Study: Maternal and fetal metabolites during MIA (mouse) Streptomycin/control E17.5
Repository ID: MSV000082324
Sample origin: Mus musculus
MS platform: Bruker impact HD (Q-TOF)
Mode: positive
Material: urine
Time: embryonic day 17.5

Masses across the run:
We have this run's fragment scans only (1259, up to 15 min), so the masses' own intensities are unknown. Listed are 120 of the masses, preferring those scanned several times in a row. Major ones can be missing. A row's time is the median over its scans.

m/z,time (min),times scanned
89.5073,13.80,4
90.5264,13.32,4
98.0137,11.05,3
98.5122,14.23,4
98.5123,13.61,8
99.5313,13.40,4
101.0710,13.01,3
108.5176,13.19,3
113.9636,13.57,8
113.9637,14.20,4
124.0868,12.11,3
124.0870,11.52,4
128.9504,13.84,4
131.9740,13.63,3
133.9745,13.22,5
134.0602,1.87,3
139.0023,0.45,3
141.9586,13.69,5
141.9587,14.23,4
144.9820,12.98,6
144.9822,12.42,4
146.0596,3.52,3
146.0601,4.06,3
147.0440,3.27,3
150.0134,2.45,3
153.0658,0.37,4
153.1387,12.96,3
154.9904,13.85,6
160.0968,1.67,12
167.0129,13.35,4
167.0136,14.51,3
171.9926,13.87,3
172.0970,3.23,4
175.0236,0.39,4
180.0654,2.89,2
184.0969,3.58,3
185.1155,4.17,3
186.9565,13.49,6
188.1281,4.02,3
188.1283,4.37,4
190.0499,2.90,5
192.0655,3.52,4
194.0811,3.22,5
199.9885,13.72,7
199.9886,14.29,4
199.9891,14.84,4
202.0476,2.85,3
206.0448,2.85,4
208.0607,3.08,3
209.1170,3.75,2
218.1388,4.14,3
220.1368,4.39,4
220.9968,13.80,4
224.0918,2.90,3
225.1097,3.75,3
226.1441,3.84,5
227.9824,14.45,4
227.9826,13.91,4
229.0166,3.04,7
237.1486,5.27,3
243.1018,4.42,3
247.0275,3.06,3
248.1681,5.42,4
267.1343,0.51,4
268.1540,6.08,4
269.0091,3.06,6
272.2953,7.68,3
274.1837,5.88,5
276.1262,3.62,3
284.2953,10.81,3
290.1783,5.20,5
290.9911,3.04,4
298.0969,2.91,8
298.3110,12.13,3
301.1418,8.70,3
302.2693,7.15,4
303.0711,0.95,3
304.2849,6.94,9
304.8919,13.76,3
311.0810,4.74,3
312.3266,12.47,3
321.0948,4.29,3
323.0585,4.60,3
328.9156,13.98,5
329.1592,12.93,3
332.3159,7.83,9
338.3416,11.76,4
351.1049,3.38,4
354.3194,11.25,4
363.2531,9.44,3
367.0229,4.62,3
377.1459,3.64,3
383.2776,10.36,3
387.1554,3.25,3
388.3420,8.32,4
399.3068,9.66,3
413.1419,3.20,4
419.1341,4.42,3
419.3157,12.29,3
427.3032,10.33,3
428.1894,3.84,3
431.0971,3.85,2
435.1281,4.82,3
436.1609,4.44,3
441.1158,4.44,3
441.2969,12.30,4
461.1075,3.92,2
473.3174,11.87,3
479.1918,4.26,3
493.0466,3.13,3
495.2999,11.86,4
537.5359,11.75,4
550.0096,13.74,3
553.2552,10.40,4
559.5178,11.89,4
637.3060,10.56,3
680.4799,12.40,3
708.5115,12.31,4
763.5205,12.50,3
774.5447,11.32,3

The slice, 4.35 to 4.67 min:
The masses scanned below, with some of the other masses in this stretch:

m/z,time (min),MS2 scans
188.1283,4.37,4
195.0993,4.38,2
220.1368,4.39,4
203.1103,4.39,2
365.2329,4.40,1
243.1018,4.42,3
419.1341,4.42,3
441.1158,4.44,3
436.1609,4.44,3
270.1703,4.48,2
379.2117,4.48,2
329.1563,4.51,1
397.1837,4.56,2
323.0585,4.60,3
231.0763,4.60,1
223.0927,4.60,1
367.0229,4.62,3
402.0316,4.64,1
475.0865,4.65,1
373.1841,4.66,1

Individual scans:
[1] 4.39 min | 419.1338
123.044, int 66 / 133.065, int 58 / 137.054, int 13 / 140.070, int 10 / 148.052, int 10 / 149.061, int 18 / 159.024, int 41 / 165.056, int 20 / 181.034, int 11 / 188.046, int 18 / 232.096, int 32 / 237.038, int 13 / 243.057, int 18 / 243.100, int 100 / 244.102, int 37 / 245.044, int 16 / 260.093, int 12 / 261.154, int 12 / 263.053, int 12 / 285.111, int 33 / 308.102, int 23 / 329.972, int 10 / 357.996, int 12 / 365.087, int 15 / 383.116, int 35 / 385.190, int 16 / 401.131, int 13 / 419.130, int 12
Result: C21H23O9+; most likely C21H22O9 as [M+H]+. No structure assigned. Estimated probability 0.82.
Chance of each structure for C21H22O9 [M+H]+: Equol 7-O-glucuronide, O=C(O)C1OC(Oc2ccc3c(c2)OCC(c2ccc(O)cc2)C3)C(O)C(O)C1O, p=0.40; Equol 4'-O-glucuronide, O=C(O)C1OC(Oc2ccc(C3COc4cc(O)ccc4C3)cc2)C(O)C(O)C1O, p=0.09; O=C(CCc1ccccc1)c1cc(O)ccc1OC1OC(C(=O)O)C(O)C(O)C1O, p=0.03; not listed, p=0.48
Peak formulas, by exact mass: 123.044 C7H7O2+; 133.065 C9H9O+; 149.061 C9H9O2+; 165.056 C9H9O3+; 181.034 C5H9O7+; 245.044 C13H9O5+ loss of C8H14O4; 285.111 C17H17O4+ loss of C4H6O5; 365.087 C17H17O9+ loss of C4H6; 383.116 C21H19O7+ loss of 2 H2O; 419.130 precursor

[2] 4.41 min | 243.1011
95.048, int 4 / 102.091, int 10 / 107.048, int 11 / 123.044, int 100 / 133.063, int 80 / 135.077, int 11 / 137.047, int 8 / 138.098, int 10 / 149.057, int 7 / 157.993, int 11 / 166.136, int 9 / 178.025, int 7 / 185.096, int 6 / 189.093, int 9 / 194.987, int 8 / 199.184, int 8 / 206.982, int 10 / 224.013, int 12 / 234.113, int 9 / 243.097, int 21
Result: The ion is C15H15O3+. May be an in-source fragment. Much of the strong signal is not assigned to this ion.

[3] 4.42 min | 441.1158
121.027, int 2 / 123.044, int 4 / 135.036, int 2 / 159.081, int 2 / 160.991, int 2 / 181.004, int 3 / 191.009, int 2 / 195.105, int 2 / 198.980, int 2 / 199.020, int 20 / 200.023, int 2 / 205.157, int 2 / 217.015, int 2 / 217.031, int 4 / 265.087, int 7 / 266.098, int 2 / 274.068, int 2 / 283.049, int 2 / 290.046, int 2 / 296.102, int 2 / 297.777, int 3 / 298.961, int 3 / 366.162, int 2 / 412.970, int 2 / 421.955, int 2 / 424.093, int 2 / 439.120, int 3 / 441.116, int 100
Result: Elutes with scan 1, and together they fit one molecule, C21H22O9, as [M+H]+ there and [M+Na]+ here. So this ion is probably C21H22NaO9+.
Peak formulas, by exact mass: 121.027 C5H6NaO2+; 123.044 C7H7O2+; 159.081 C11H11O+; 217.031 C6H10NaO7+; 265.087 C17H13O3+ loss of C4H9NaO6; 441.116 precursor

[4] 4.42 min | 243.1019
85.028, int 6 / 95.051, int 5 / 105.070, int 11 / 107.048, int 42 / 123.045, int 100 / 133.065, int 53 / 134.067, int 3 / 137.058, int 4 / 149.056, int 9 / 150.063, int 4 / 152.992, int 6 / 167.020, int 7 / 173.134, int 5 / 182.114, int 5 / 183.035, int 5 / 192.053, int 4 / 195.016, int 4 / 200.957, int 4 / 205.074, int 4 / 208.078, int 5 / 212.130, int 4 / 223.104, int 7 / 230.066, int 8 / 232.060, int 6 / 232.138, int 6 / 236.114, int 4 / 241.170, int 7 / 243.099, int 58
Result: Ranked ion formulas (unconfirmed): C15H15O3+, score 0.88. Under C15H15O3+: fragments: 133.065 C9H9O+, 123.045 C7H7O2+, 107.048 C7H7O+, 105.070 C8H9+, 95.051 C6H7O+, 85.028 C4H5O2+. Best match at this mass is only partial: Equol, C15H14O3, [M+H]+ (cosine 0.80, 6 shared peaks).

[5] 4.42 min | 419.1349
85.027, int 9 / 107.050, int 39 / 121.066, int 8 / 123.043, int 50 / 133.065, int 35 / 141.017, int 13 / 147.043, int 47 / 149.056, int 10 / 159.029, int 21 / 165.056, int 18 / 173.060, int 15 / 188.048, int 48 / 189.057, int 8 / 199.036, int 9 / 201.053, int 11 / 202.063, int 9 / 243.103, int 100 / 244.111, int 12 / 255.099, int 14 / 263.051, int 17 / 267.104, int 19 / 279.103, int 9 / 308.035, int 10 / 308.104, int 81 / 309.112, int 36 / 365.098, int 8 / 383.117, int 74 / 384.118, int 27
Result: C21H23O9+; most likely C21H22O9 as [M+H]+. No structure assigned. Estimated probability 0.85.
Chance of each structure for C21H22O9 [M+H]+: Equol 7-O-glucuronide, O=C(O)C1OC(Oc2ccc3c(c2)OCC(c2ccc(O)cc2)C3)C(O)C(O)C1O, p=0.18; Equol 4'-O-glucuronide, O=C(O)C1OC(Oc2ccc(C3COc4cc(O)ccc4C3)cc2)C(O)C(O)C1O, p=0.03; not listed, p=0.79
Peak formulas, by exact mass: 85.027 C4H5O2+; 107.050 C7H7O+; 121.066 C8H9O+; 133.065 C9H9O+; 141.017 C6H5O4+; 147.043 C9H7O2+; 159.029 C6H7O5+; 165.056 C9H9O3+; 173.060 C11H9O2+; 243.103 C15H15O3+ loss of C6H8O6; 267.104 C17H15O3+ loss of C4H8O6; 279.103 C18H15O3+ loss of C3H8O6; 309.112 C19H17O4+ loss of C2H6O5

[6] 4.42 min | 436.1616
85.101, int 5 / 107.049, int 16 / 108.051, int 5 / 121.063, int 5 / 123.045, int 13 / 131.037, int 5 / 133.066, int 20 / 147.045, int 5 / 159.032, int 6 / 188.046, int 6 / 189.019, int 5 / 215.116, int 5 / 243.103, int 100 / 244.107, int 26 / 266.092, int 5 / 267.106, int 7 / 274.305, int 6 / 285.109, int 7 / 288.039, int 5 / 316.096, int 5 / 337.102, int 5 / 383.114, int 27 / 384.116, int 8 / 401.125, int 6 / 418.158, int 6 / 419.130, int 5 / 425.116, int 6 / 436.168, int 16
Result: Elutes with scan 1, and together they fit one molecule, C21H22O9, as [M+H]+ there and [M+NH4]+ here. So this ion is probably C21H26NO9+.
Chance of each structure for C21H22O9 [M+NH4]+: Equol 7-O-glucuronide, O=C(O)C1OC(Oc2ccc3c(c2)OCC(c2ccc(O)cc2)C3)C(O)C(O)C1O, p=0.15; O=C(CCc1ccccc1)c1cc(O)ccc1OC1OC(C(=O)O)C(O)C(O)C1O, p=0.03; not listed, p=0.82
Peak formulas, by exact mass: 85.101 C6H13+; 107.049 C7H7O+; 123.045 C7H7O2+; 133.066 C9H9O+; 147.045 C9H7O2+; 243.103 C15H15O3+ loss of C6H11NO6; 267.106 C10H19O8+ loss of C11H7NO; 316.096 C20H14NO3+; 383.114 C21H19O7+ loss of 2 H2O + NH3; 401.125 C21H21O8+ loss of H2O + NH3

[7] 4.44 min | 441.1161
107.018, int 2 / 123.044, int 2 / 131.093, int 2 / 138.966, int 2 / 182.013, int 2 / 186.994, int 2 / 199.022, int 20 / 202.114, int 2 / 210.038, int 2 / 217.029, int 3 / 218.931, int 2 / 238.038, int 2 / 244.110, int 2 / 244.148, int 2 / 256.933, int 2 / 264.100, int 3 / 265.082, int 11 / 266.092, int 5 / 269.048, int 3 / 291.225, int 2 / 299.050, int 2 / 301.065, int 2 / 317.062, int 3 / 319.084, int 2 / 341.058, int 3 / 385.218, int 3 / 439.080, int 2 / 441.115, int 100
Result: Comes out with scan 1, and together they fit one molecule, C21H22O9, as [M+H]+ there and [M+Na]+ here. That would make the ion C21H22NaO9+.
Peak formulas, by exact mass: 123.044 C7H7O2+; 199.022 C6H8NaO6+; 317.062 C14H14NaO7+ loss of C7H8O2; 319.084 C16H15O7+ loss of C5H7NaO2; 441.115 precursor

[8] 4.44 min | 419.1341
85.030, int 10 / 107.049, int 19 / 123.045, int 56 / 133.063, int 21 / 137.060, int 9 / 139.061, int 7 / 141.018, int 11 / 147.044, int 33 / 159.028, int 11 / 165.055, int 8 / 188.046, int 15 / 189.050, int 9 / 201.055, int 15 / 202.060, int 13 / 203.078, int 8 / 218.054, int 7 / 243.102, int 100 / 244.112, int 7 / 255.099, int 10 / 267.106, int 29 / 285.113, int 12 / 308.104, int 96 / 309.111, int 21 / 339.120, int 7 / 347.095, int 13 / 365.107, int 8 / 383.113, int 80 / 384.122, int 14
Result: C21H23O9+; most likely C21H22O9 as [M+H]+. No structure assigned. Estimated probability 0.86.
Chance of each structure for C21H22O9 [M+H]+: Equol 7-O-glucuronide, O=C(O)C1OC(Oc2ccc3c(c2)OCC(c2ccc(O)cc2)C3)C(O)C(O)C1O, p=0.18; Equol 4'-O-glucuronide, O=C(O)C1OC(Oc2ccc(C3COc4cc(O)ccc4C3)cc2)C(O)C(O)C1O, p=0.03; not listed, p=0.79
Peak formulas, by exact mass: 107.049 C7H7O+; 123.045 C7H7O2+; 137.060 C8H9O2+; 139.061 C4H11O5+; 141.018 C6H5O4+; 147.044 C9H7O2+; 159.028 C6H7O5+; 165.055 C9H9O3+; 201.055 C12H9O3+; 243.102 C15H15O3+ loss of C6H8O6; 285.113 C17H17O4+ loss of C4H6O5; 309.111 C19H17O4+ loss of C2H6O5; 383.113 C21H19O7+ loss of 2 H2O

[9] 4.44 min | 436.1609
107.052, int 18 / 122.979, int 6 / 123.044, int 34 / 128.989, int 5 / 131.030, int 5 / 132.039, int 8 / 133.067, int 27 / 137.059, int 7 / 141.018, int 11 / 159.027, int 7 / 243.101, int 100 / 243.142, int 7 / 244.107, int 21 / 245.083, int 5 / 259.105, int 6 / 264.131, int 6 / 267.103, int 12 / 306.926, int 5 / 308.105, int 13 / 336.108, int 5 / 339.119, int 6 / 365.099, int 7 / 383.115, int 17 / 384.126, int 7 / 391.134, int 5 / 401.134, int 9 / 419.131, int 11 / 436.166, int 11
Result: Comes out with scan 1, and the two masses fit one molecule, C21H22O9, as [M+H]+ there and [M+NH4]+ here. That would make the ion C21H26NO9+.
Chance of each structure for C21H22O9 [M+NH4]+: Equol 7-O-glucuronide, O=C(O)C1OC(Oc2ccc3c(c2)OCC(c2ccc(O)cc2)C3)C(O)C(O)C1O, p=0.15; not listed, p=0.85
Peak formulas, by exact mass: 123.044 C7H7O2+; 137.059 C8H9O2+; 141.018 C6H5O4+; 243.101 C15H15O3+ loss of C6H11NO6; 245.083 C14H13O4+ loss of C7H13NO5; 267.103 C17H15O3+ loss of C4H11NO6; 336.108 C16H18NO7+ loss of C5H8O2; 383.115 C21H19O7+ loss of 2 H2O + NH3; 436.166 precursor

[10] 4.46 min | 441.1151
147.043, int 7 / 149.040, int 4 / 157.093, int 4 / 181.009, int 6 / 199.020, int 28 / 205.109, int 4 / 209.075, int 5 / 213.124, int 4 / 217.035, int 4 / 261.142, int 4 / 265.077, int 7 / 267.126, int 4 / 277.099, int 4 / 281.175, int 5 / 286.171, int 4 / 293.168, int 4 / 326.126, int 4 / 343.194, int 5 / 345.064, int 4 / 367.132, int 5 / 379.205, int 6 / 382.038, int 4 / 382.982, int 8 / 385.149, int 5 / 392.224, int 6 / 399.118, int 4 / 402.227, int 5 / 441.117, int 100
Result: Appears at about the same time as scan 1, and the two masses fit one molecule, C21H22O9, as [M+H]+ there and [M+Na]+ here. The ion is then C21H22NaO9+.

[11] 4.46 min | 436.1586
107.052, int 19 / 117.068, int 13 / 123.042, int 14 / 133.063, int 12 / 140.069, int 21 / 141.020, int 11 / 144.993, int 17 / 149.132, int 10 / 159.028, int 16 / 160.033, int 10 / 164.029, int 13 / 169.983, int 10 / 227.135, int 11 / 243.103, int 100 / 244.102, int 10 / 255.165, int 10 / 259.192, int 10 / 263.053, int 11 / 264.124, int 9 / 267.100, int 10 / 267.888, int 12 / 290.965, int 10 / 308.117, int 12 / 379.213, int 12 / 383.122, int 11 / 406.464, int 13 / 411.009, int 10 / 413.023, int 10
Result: Elutes with scan 1, and the two masses fit one molecule, C21H22O9, as [M+H]+ there and [M+NH4]+ here. That would make the ion C21H26NO9+.

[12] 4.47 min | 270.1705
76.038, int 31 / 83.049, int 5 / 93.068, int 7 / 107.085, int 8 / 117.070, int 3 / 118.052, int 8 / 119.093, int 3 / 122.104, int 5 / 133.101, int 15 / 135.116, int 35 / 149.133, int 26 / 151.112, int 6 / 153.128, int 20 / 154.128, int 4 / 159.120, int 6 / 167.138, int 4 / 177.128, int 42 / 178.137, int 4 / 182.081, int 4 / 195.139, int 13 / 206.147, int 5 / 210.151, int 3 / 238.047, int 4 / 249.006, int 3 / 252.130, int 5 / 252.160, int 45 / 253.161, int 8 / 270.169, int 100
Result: C14H24NO4+; most likely C14H23NO4 as [M+H]+. No structure assigned. Estimated probability 0.86.
Peak formulas, by exact mass: 76.038 C2H6NO2+ loss of C12H18O2; 83.049 C5H7O+ loss of C9H17NO3; 107.085 C8H11+ loss of C6H13NO4; 117.070 C9H9+; 133.101 C10H13+ loss of C4H11NO4; 135.116 C10H15+ loss of C4H9NO4; 149.133 C11H17+ loss of C3H7NO4; 151.112 C10H15O+ loss of C4H9NO3; 153.128 C10H17O+ loss of C4H7NO3; 177.128 C12H17O+ loss of C2H7NO3; 182.081 C9H12NO3+ loss of C5H12O; 195.139 C12H19O2+ loss of C2H5NO2; 210.151 C12H20NO2+ loss of C2H4O2; 252.160 C14H22NO3+ loss of H2O; 270.169 precursor

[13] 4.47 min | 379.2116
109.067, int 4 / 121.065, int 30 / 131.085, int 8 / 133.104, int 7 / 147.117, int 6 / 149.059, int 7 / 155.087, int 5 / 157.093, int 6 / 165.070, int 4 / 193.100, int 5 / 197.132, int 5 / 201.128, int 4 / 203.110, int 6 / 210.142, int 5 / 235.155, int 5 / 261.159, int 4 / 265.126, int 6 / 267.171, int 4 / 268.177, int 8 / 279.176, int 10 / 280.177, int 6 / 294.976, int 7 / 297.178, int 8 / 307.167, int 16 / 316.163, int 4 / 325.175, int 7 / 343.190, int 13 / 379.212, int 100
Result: C21H31O6+; most likely C21H30O6 as [M+H]+. No structure assigned.

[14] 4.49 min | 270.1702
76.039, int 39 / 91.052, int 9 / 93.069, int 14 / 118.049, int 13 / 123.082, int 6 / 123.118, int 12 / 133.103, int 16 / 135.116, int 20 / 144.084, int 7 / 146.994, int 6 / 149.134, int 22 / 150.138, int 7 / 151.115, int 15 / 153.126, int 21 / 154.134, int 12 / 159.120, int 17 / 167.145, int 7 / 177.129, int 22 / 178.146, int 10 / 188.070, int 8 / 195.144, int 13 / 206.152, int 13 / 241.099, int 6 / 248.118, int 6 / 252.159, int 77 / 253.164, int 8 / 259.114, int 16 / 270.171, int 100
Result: C14H24NO4+; most likely C14H23NO4 as [M+H]+. No structure assigned. Estimated probability 0.80.
Peak formulas, by exact mass: 76.039 C2H6NO2+ loss of C12H18O2; 93.069 C7H9+ loss of C7H15NO4; 123.118 C9H15+ loss of C5H9NO4; 133.103 C10H13+ loss of C4H11NO4; 135.116 C10H15+ loss of C4H9NO4; 149.134 C11H17+ loss of C3H7NO4; 177.129 C12H17O+ loss of C2H7NO3; 252.159 C14H22NO3+ loss of H2O; 270.171 precursor

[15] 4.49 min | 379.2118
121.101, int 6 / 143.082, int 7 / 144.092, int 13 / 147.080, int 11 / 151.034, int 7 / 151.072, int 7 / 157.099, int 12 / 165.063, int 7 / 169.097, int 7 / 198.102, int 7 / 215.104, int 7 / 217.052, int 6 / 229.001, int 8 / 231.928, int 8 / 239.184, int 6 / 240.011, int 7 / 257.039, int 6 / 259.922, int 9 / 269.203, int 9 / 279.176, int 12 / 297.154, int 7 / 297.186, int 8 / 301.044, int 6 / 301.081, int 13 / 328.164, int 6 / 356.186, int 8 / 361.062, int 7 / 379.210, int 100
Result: Best ion formula, uncertain: C21H31O6+. This scan alone may not settle the call.

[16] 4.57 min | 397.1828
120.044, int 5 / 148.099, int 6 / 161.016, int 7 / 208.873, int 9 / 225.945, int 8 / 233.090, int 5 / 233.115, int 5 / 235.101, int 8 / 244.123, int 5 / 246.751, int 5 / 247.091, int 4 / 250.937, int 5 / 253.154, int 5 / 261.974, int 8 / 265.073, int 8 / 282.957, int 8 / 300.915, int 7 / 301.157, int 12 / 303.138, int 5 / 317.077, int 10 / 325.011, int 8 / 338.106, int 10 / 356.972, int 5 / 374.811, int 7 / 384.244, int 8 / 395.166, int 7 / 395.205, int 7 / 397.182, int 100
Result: Best ion formula, uncertain: C19H29N2O5S+. This scan alone may not settle the call.

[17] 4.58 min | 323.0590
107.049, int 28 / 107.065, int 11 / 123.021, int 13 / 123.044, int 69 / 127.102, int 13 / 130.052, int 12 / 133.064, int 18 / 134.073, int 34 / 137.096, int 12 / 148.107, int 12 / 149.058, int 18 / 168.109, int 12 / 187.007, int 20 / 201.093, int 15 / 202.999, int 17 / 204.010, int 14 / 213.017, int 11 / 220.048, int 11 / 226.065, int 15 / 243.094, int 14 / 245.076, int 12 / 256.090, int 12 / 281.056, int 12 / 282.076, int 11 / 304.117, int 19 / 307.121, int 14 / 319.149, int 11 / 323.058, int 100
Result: Best ion formula, uncertain: C15H15O6S+. This scan alone may not settle the call.

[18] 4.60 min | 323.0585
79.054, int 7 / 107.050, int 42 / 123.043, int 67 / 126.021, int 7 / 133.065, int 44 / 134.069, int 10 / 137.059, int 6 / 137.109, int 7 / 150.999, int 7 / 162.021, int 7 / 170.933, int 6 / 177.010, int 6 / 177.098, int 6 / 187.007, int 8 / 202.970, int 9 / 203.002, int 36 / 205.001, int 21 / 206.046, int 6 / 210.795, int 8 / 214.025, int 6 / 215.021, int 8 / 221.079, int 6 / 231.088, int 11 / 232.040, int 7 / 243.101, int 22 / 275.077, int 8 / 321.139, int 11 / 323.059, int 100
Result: C15H15O6S+; most likely C15H14O6S as [M+H]+. No structure assigned. Estimated probability 0.82.
Chance of each structure for C15H14O6S [M+H]+: O=S(=O)(O)Oc1ccc(C2COc3cc(O)ccc3C2)cc1, p=0.34; not listed, p=0.66
Peak formulas, by exact mass: 79.054 C6H7+; 107.050 C7H7O+; 123.043 C7H7O2+; 133.065 C9H9O+ loss of C6H6O5S; 137.059 C8H9O2+ loss of C7H6O4S; 187.007 C7H7O4S+ loss of C8H8O2; 203.002 C7H7O5S+ loss of C8H8O; 243.101 C15H15O3+ loss of SO3; 323.059 precursor

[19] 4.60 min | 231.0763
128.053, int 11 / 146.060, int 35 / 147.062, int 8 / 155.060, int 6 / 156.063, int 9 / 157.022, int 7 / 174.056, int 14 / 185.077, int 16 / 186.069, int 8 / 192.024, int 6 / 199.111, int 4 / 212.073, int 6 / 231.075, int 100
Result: The ion is C12H11N2O3+. This scan alone may not settle the call.

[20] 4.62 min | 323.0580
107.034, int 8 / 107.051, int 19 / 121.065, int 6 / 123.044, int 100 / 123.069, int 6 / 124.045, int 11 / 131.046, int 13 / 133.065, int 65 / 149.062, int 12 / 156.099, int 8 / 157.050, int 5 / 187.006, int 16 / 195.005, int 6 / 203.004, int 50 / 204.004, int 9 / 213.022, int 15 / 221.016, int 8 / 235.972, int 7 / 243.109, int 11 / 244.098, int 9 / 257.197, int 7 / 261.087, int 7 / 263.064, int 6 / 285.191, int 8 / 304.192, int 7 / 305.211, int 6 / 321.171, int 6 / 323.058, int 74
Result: C15H15O6S+; most likely C15H14O6S as [M+H]+. No structure assigned. Estimated probability 0.82.
Chance of each structure for C15H14O6S [M+H]+: O=S(=O)(O)Oc1ccc(C2COc3cc(O)ccc3C2)cc1, p=0.35; not listed, p=0.65
Peak formulas, by exact mass: 107.034 C3H7O4+; 107.051 C7H7O+; 121.065 C8H9O+; 123.044 C7H7O2+; 133.065 C9H9O+ loss of C6H6O5S; 157.050 C7H9O4+ loss of C8H6O2S; 187.006 C7H7O4S+ loss of C8H8O2; 213.022 C9H9O4S+ loss of C6H6O2; 323.058 precursor

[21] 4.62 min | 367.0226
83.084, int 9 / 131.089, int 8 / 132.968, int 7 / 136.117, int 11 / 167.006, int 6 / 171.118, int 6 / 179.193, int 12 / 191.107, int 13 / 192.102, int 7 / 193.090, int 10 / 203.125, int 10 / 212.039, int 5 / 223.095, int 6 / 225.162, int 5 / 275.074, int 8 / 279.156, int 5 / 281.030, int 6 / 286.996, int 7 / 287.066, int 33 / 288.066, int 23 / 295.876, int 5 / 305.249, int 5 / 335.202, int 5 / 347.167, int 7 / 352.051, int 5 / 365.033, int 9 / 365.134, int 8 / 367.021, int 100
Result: Appears at about the same time as scan 18, and together they fit one molecule, C15H14O6S, as [M+H]+ there and [M+2Na-H]+ here. From this scan alone: Neutral losses: SO3 to 287.066.

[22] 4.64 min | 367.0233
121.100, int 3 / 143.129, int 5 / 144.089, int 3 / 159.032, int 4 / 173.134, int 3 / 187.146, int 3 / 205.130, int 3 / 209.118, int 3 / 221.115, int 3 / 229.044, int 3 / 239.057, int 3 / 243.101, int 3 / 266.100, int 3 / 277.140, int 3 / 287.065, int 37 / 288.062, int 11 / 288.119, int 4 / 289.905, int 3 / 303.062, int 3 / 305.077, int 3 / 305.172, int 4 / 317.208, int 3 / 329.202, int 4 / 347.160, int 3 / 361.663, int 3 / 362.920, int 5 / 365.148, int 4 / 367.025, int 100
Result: Elutes with scan 18, and the two masses fit one molecule, C15H14O6S, as [M+H]+ there and [M+2Na-H]+ here. Going by this scan only: Neutral losses: SO3 to 287.065.

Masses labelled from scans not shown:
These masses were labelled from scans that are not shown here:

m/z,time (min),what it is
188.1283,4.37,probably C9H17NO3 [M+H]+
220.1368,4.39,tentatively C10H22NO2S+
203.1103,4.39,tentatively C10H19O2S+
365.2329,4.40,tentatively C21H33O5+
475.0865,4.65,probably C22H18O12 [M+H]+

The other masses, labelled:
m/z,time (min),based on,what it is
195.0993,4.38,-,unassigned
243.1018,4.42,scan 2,probably C15H15O3+ (the spectrum may be mixed)
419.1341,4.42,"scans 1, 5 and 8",probably C21H22O9 [M+H]+
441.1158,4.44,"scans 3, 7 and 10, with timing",probably [M+Na]+ of the molecule that gives 419.1341 (C21H22O9)
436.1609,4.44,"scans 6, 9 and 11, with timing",probably [M+NH4]+ of the molecule that gives 419.1341 (C21H22O9)
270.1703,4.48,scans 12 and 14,probably C14H23NO4 [M+H]+
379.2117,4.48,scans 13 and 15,probably C21H30O6 [M+H]+
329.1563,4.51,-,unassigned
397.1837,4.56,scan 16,tentatively C19H29N2O5S+
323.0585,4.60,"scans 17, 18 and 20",probably C15H14O6S [M+H]+
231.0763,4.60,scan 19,probably C12H11N2O3+
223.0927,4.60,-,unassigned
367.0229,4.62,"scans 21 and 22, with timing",probably [M+2Na-H]+ of the molecule that gives 323.0585 (C15H14O6S)
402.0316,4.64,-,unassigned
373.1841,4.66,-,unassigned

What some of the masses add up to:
- At 4.42 min, 3 masses probably come from one molecule, C21H22O9: 419.1341 [M+H]+, 441.1158 [M+Na]+ and 436.1609 [M+NH4]+.
- At 4.60 min, 2 masses probably come from one molecule, C15H14O6S: 323.0585 [M+H]+ and 367.0229 [M+2Na-H]+.